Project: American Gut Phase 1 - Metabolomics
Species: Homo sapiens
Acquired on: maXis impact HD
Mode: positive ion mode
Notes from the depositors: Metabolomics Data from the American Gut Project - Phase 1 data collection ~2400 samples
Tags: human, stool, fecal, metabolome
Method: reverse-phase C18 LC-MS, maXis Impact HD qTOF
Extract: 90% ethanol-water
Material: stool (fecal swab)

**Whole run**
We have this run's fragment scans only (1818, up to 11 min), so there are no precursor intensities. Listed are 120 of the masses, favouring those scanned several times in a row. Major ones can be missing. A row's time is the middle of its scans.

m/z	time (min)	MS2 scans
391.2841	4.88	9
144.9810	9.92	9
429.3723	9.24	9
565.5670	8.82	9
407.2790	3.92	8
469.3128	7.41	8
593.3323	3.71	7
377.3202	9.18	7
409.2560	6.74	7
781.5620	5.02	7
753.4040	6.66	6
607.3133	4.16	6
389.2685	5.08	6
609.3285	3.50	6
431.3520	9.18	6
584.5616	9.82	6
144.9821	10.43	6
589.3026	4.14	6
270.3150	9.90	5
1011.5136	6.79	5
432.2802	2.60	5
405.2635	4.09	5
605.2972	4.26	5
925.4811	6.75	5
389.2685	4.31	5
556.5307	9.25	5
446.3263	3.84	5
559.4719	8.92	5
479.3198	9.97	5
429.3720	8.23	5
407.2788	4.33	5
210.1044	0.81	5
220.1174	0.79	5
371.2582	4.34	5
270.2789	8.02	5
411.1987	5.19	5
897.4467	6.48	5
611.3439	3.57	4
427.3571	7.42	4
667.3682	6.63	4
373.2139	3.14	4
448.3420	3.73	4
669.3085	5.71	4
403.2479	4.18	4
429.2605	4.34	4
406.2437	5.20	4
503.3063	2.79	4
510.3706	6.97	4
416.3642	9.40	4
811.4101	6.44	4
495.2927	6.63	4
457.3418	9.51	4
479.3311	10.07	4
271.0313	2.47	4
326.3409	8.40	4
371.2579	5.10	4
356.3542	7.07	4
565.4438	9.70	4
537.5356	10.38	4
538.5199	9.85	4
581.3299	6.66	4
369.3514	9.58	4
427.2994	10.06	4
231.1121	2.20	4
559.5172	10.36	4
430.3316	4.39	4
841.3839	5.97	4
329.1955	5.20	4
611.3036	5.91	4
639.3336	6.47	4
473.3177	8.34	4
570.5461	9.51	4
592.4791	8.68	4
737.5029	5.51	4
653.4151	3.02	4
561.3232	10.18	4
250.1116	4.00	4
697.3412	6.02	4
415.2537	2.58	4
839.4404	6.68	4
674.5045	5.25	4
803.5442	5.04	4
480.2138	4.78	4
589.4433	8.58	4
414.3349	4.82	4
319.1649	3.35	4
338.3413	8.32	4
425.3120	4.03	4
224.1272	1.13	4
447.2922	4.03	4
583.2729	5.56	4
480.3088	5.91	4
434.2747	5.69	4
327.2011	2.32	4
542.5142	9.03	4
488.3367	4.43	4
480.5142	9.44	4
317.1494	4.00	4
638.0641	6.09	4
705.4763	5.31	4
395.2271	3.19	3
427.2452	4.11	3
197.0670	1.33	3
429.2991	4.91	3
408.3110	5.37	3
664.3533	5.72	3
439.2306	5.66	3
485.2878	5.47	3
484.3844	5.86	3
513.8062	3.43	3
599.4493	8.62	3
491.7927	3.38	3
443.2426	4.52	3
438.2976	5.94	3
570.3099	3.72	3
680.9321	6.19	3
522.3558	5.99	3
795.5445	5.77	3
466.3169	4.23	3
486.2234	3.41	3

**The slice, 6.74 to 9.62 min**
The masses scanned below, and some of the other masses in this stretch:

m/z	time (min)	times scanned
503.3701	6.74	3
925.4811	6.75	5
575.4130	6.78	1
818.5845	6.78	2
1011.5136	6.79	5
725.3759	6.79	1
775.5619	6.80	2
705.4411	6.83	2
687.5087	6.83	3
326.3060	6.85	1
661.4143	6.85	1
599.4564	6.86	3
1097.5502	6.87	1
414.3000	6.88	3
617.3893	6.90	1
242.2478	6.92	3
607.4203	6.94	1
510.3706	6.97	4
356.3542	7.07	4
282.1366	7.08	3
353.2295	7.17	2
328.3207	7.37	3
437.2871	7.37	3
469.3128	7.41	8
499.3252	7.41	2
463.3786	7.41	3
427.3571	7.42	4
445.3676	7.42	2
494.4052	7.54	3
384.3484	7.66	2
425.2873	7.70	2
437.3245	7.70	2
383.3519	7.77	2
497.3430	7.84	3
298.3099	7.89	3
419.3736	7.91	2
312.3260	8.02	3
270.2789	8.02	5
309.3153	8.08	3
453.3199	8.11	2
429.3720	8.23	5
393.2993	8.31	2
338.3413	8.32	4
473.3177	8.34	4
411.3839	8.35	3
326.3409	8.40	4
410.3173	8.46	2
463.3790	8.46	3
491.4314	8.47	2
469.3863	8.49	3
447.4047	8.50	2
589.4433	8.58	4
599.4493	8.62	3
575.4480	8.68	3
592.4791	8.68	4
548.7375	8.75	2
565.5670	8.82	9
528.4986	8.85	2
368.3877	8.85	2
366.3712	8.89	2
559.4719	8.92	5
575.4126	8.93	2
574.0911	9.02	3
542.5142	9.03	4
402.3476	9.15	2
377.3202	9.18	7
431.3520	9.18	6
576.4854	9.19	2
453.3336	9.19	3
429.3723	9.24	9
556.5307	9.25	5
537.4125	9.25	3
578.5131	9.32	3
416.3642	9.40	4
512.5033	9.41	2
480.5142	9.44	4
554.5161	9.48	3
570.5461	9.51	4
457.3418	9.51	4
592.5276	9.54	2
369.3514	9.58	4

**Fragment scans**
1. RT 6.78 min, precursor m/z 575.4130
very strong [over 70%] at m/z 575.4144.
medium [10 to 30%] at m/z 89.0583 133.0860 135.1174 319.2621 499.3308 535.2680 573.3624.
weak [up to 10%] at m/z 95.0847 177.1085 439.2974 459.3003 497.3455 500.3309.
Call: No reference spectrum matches. No confident formula. Low-mass fragments fit 133.0860 C6H13O3+, 95.0847 C7H11+.

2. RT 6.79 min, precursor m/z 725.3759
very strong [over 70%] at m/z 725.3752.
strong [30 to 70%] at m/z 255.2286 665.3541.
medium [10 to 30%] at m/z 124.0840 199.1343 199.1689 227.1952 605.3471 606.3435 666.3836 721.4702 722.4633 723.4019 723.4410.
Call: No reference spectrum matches. No confident formula. Neutral losses: C2H4O2 to 665.3541.

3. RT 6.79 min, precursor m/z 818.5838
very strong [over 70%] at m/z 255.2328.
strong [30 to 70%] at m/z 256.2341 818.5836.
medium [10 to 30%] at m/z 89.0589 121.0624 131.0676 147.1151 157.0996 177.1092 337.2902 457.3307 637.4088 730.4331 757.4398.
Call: Composition C40H84NO15+; not identified further. A better scan would help confirm this.

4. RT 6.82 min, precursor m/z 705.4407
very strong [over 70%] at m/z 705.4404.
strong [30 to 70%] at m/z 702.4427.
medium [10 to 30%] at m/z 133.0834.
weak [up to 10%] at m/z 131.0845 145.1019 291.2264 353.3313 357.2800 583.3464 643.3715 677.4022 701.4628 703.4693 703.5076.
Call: Composition C34H66NaO13+; not identified further. A better scan would help confirm this.

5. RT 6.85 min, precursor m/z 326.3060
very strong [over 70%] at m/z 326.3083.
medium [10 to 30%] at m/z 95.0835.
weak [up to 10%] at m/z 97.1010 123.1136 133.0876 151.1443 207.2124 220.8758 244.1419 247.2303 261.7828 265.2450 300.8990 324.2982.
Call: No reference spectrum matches. No confident formula. Low-mass fragments fit 97.1010 C7H13+.

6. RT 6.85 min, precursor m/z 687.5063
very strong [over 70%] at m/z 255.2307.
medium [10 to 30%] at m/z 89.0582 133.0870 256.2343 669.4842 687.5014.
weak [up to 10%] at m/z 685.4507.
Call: Best ion formula, uncertain: C35H73O12+. What was isolated is the M+2 isotope of that ion. Confidence 0.50.

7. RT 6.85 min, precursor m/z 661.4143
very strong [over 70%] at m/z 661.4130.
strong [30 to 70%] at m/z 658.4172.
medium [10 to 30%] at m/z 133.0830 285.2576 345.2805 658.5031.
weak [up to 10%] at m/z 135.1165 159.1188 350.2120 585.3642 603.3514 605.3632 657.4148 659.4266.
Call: Best ion formula, uncertain: C32H62NaO12+. A better scan would help confirm this.

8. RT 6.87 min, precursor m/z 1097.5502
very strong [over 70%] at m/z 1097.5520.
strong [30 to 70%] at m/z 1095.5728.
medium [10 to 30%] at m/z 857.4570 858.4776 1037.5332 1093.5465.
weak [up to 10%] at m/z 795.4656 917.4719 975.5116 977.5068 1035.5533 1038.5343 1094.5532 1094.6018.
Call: Best ion formula, uncertain: C53H86NaO22+. A better scan would help confirm this. Confidence 0.69.
Assigned peaks: m/z 1097.5520 C53H86NaO22+ precursor; m/z 857.4570 C36H73O22+

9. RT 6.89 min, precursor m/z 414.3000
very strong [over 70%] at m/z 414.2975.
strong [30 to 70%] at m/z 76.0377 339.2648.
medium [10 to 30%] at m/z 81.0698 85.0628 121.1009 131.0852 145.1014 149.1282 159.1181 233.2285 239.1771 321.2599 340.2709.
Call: Composition C26H40NO3+; not identified further. A better scan would help confirm this.

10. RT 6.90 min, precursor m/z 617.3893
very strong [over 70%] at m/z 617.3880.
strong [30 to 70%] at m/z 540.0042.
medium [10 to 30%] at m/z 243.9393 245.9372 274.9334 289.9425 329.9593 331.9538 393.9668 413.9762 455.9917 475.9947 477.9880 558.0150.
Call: Best ion formula, uncertain: C30H58NaO11+. A better scan would help confirm this. Some main peaks are unassigned, so the spectrum may be mixed.

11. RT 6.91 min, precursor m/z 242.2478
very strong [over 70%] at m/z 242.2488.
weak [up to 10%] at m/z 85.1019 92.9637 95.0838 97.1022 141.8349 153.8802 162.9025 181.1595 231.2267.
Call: Composition C15H32NO+; not identified further. A better scan would help confirm this.

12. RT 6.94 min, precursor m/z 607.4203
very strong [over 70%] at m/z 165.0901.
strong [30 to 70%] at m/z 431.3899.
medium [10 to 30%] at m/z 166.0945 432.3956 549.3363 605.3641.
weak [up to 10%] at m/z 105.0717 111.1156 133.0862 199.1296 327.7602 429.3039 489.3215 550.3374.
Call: C35H59O8+; most likely C35H58O8 as [M+H]+. No structure assigned. Confidence 0.85. Likely class: Prenol lipids. A better scan would help confirm this.
Assigned peaks: m/z 165.0901 C10H13O2+; m/z 111.1156 C8H15+

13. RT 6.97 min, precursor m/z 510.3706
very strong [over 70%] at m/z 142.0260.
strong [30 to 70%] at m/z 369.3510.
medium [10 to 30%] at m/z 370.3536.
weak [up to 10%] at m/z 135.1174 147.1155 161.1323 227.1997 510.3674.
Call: Level 3: C29H52NO4P | [M+H]+ | CC(C)CCCC(C)C1CCC2C3CC=C4CC(OP(=O)(O)OCCN)CCC4(C)C3CCC12C or isomer.
Assigned peaks: m/z 510.3674 C29H53NO4P+ precursor; m/z 369.3510 C27H45+ (C2H8NO4P lost); m/z 161.1323 C12H17+; m/z 147.1155 C11H15+; m/z 142.0260 C2H9NO4P+

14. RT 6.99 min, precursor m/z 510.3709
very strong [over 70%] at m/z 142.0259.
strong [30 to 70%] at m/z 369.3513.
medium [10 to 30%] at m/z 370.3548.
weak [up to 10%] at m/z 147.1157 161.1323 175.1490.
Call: Level 3: C29H52NO4P | [M+H]+ | CC(C)CCCC(C)C1CCC2C3CC=C4CC(OP(=O)(O)OCCN)CCC4(C)C3CCC12C or isomer.
Assigned peaks: m/z 369.3513 C27H45+ (C2H8NO4P lost); m/z 161.1323 C12H17+; m/z 147.1157 C11H15+; m/z 142.0259 C2H9NO4P+

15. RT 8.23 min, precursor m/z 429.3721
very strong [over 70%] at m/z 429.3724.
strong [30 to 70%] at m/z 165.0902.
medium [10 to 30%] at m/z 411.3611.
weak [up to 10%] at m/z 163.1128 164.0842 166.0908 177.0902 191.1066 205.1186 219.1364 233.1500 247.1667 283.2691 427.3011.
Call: Composition C29H49O2+; not identified further. Confidence 0.99.
Assigned peaks: m/z 429.3724 C29H49O2+ precursor; m/z 411.3611 C29H47O+ (H2O lost); m/z 219.1364 C14H19O2+; m/z 191.1066 C12H15O2+; m/z 177.0902 C11H13O2+; m/z 165.0902 C10H13O2+

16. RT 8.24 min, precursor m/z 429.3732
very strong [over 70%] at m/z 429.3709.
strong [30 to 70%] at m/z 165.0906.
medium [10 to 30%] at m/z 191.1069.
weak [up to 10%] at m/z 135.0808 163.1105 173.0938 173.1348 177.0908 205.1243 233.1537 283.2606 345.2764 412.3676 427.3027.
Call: Composition C29H49O2+; not identified further. Confidence 0.93.
Assigned peaks: m/z 429.3709 C29H49O2+ precursor; m/z 412.3676 C29H48O+•; m/z 345.2764 C23H37O2+ (C6H12 lost); m/z 283.2606 C18H35O2+ (C11H14 lost); m/z 233.1537 C15H21O2+ (C14H28 lost); m/z 177.0908 C11H13O2+; m/z 165.0906 C10H13O2+; m/z 163.1105 C11H15O+; m/z 135.0808 C9H11O+

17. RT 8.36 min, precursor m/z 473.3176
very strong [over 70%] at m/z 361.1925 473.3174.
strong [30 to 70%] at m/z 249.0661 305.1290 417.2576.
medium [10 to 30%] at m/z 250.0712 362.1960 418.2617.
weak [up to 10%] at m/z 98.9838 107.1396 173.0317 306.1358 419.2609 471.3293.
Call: C29H46O3P+; most likely C29H45O3P as [M+H]+. No structure assigned. Confidence 0.91. Likely class: Benzene and substituted derivatives.
Assigned peaks: m/z 473.3174 C29H46O3P+ precursor; m/z 361.1925 C21H30O3P+ (C8H16 lost); m/z 306.1358 C17H23O3P+•; m/z 305.1290 C17H22O3P+ (C12H24 lost); m/z 249.0661 C13H14O3P+
Possible structures for C29H45O3P [M+H]+ (probability): CC(C)(C)c1ccc(OP(C)(=O)Oc2ccc(C(C)(C)C)cc2C(C)(C)C)c(C(C)(C)C)c1 (0.25); bis(2,4-ditert-butylphenyl) methyl phosphite, COP(Oc1ccc(C(C)(C)C)cc1C(C)(C)C)Oc1ccc(C(C)(C)C)cc1C(C)(C)C (0.14); Cc1cc(C(C)(C)C)c(OP(O)Oc2ccc(C(C)(C)C)cc2C(C)(C)C)c(C(C)(C)C)c1 (0.11); none of these (0.50)

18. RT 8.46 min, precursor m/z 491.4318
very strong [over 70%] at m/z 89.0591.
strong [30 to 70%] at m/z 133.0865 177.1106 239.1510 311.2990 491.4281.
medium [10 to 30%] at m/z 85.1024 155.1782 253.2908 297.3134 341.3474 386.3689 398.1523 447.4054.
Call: C28H59O6+; most likely C28H58O6 as [M+H]+. No structure assigned.

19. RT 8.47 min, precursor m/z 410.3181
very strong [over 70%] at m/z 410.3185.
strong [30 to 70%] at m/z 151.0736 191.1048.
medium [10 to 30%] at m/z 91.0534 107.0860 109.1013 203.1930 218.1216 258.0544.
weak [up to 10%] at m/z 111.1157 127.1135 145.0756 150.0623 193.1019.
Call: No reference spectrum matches. No confident formula. Low-mass fragments fit 145.0756 C9H9N2+, 111.1157 C8H15+, 109.1013 C8H13+, 91.0534 C7H7+.

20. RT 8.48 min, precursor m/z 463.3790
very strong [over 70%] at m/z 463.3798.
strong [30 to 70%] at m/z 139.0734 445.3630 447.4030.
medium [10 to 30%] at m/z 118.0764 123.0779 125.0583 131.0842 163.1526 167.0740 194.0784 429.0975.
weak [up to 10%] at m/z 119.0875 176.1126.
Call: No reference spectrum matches. No confident formula. Low-mass fragments fit 131.0842 C10H11+.

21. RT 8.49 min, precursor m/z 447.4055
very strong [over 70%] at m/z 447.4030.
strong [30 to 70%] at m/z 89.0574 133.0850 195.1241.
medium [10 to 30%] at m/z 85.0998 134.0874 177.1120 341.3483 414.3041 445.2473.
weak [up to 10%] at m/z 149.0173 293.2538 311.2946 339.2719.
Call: Best ion formula, uncertain: C26H55O5+. A better scan would help confirm this.

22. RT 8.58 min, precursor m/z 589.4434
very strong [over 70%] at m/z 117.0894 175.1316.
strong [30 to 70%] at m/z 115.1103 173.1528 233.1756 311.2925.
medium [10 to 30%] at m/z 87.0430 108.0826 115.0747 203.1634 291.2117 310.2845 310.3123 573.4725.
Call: Best ion formula, uncertain: C36H61O6+. A better scan would help confirm this.

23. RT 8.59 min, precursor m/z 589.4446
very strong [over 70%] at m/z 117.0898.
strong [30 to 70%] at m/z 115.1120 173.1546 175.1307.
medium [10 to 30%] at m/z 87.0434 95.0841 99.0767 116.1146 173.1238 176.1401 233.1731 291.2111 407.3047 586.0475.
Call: Best ion formula, uncertain: C36H61O6+. A better scan would help confirm this. Confidence 0.85.
Assigned peaks: m/z 233.1731 C12H25O4+; m/z 117.0898 C6H13O2+; m/z 115.1120 C7H15O+; m/z 87.0434 C4H7O2+

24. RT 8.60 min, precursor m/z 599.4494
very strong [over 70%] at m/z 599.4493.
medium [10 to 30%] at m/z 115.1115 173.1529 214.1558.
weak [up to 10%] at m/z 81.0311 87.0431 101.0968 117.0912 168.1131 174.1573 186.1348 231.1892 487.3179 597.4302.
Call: Best ion formula, uncertain: C32H64NaO8+. Another ion of the same compound would help confirm this. Confidence 0.67.
Assigned peaks: m/z 599.4493 C32H64NaO8+ precursor; m/z 173.1529 C10H21O2+; m/z 117.0912 C6H13O2+; m/z 115.1115 C7H15O+; m/z 87.0431 C4H7O2+; m/z 81.0311 C3H6NaO+

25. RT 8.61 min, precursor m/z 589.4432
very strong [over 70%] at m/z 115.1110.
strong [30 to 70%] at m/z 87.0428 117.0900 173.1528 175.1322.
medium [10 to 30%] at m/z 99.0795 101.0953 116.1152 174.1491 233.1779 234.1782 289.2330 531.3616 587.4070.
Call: Best ion formula, uncertain: C36H61O6+. A better scan would help confirm this. Confidence 0.83.
Assigned peaks: m/z 175.1322 C9H19O3+; m/z 173.1528 C10H21O2+; m/z 117.0900 C6H13O2+; m/z 115.1110 C7H15O+; m/z 101.0953 C6H13O+; m/z 99.0795 C6H11O+; m/z 87.0428 C4H7O2+

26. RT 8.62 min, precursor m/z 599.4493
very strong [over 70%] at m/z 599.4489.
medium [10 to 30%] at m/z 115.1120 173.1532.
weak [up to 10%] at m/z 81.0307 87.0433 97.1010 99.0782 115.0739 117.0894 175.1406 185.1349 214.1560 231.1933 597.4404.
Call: Best ion formula, uncertain: C32H64NaO8+. Another ion of the same compound would help confirm this. Confidence 0.71.
Assigned peaks: m/z 599.4489 C32H64NaO8+ precursor; m/z 231.1933 C13H27O3+; m/z 173.1532 C10H21O2+; m/z 115.1120 C7H15O+; m/z 115.0739 C6H11O2+; m/z 97.1010 C7H13+; m/z 87.0433 C4H7O2+; m/z 81.0307 C3H6NaO+

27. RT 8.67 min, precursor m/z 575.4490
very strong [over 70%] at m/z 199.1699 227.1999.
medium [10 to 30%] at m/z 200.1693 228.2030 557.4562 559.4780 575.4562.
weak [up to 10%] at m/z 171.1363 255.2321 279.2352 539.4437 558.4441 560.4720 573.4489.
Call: Best ion formula, uncertain: C32H63O8+. A better scan would help confirm this.

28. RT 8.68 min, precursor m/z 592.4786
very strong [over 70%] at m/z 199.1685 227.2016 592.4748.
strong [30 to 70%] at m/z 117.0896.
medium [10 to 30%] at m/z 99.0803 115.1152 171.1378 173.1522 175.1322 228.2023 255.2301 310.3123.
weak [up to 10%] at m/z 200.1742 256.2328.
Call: Best ion formula, uncertain: C32H66NO8+. A better scan would help confirm this. Confidence 0.78.
Assigned peaks: m/z 592.4748 C32H66NO8+ precursor; m/z 255.2301 C16H31O2+; m/z 199.1685 C12H23O2+; m/z 175.1322 C9H19O3+; m/z 173.1522 C10H21O2+; m/z 171.1378 C10H19O2+; m/z 117.0896 C6H13O2+; m/z 99.0803 C6H11O+

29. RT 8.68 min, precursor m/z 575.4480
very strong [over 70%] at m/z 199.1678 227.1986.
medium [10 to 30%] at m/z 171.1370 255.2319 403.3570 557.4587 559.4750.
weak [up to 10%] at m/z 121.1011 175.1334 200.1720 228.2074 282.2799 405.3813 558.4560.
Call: Best ion formula, uncertain: C32H63O8+. A better scan would help confirm this. Confidence 0.73.
Assigned peaks: m/z 255.2319 C16H31O2+; m/z 227.1986 C14H27O2+; m/z 199.1678 C12H23O2+; m/z 171.1370 C10H19O2+; m/z 121.1011 C9H13+

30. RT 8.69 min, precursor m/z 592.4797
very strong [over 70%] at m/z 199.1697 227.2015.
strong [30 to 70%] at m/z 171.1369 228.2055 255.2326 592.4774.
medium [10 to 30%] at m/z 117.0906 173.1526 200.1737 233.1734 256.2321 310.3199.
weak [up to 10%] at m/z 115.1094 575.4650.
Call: Best ion formula, uncertain: C32H66NO8+. Another ion of the same compound would help confirm this.

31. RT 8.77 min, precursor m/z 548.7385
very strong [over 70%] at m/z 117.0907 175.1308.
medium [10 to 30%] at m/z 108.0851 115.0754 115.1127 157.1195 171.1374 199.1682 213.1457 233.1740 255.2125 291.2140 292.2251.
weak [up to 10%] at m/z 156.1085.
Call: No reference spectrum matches. No confident formula. Low-mass fragments fit 171.1374 C10H19O2+, 117.0907 C6H13O2+, 115.0754 C6H11O2+.

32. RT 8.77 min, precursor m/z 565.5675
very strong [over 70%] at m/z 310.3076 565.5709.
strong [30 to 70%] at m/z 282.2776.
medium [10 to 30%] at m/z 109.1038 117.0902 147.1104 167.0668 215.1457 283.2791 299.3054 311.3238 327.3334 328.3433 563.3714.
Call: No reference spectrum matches. Formula candidates: C36H73N2O2+, score 0.20.

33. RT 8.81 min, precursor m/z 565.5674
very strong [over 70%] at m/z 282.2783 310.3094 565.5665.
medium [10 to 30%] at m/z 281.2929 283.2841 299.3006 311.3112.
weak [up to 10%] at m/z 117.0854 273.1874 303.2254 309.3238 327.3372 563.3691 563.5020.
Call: [M+H]+ of C36H72N2O2; a weak lead is N-[2-(hexadecanoylamino)ethyl]octadecanamide, CCCCCCCCCCCCCCCCCC(=O)NCCNC(=O)CCCCCCCCCCCCCCC or something close to it. Confidence 0.61.
Assigned peaks: m/z 565.5665 C36H73N2O2+ precursor; m/z 310.3094 C20H40NO+; m/z 309.3238 C20H41N2+; m/z 282.2783 C18H36NO+; m/z 281.2929 C18H37N2+

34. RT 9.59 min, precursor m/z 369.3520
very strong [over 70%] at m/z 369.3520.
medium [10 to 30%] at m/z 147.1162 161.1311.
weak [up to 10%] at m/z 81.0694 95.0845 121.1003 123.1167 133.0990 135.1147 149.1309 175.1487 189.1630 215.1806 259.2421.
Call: Composition C27H45+; not identified further. May be an in-source fragment. Confidence 1.00.
Assigned peaks: m/z 369.3520 C27H45+ precursor; m/z 259.2421 C19H31+ (C8H14 lost); m/z 189.1630 C14H21+ (C13H24 lost); m/z 161.1311 C12H17+; m/z 149.1309 C11H17+; m/z 147.1162 C11H15+; m/z 123.1167 C9H15+; m/z 121.1003 C9H13+; m/z 95.0845 C7H11+; m/z 81.0694 C6H9+

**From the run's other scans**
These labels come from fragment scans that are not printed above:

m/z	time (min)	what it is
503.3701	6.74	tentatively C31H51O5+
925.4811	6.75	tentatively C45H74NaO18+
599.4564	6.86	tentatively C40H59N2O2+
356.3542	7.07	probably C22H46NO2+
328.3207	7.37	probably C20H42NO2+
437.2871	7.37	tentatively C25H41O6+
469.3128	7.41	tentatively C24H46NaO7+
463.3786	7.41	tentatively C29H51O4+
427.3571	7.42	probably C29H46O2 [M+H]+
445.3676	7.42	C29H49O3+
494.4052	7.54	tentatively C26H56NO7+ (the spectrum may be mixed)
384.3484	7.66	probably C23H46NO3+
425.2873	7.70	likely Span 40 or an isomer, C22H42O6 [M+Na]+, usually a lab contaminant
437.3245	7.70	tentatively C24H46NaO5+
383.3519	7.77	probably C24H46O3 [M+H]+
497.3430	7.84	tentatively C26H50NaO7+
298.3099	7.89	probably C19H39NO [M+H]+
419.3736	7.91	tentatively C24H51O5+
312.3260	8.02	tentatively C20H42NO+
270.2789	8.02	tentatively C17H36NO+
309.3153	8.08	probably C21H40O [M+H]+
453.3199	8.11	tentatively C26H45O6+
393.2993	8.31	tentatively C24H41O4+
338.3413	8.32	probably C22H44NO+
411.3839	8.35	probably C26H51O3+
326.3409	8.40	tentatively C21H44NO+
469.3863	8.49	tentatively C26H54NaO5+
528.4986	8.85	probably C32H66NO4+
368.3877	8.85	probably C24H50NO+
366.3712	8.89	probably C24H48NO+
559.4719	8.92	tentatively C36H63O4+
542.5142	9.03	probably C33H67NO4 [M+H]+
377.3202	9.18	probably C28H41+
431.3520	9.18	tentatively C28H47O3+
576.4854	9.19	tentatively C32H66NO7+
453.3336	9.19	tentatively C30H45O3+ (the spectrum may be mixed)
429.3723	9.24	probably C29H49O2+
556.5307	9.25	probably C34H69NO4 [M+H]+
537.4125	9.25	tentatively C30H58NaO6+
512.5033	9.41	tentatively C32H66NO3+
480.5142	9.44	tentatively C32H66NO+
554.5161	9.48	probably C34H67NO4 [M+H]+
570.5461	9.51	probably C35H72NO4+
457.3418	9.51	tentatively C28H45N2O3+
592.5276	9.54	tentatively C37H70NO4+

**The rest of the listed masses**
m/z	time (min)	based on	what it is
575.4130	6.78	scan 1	not assigned
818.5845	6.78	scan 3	probably C40H84NO15+
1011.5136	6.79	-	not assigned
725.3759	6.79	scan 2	not assigned
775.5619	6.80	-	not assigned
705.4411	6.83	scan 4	probably C34H66NaO13+
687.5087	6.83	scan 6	perhaps an isotope peak of C35H73O12+
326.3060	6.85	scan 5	not assigned
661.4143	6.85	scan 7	tentatively C32H62NaO12+
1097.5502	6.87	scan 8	tentatively C53H86NaO22+
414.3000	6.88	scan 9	probably C26H40NO3+
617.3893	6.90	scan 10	tentatively C30H58NaO11+ (the spectrum may be mixed)
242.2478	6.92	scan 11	probably C15H32NO+
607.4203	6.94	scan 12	probably C35H58O8 [M+H]+
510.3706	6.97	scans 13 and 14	tentatively CC(C)CCCC(C)C1CCC2C3CC=C4CC(OP(=O)(O)OCCN)CCC4(C)C3CCC12C or an isomer, C29H52NO4P [M+H]+
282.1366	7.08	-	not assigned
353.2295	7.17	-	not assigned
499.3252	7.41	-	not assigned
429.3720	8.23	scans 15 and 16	C29H49O2+
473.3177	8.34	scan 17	probably C29H45O3P [M+H]+
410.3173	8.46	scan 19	not assigned
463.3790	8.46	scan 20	not assigned
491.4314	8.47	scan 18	probably C28H58O6 [M+H]+
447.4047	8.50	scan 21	tentatively C26H55O5+
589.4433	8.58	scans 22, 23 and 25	tentatively C36H61O6+
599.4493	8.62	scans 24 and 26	tentatively C32H64NaO8+
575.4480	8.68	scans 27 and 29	tentatively C32H63O8+
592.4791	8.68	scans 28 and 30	tentatively C32H66NO8+
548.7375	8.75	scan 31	not assigned
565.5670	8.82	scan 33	tentatively N-[2-(hexadecanoylamino)ethyl]octadecanamide or an isomer, C36H72N2O2 [M+H]+, usually a lab contaminant
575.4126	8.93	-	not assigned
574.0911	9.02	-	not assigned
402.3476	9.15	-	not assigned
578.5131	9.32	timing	probably [M+Na]+ of the molecule that gives 556.5307 (C34H69NO4)
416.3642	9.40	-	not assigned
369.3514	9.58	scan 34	C27H45+

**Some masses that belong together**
- At 9.25 min, 2 masses probably come from one molecule, C34H69NO4: 556.5307 [M+H]+ and 578.5131 [M+Na]+.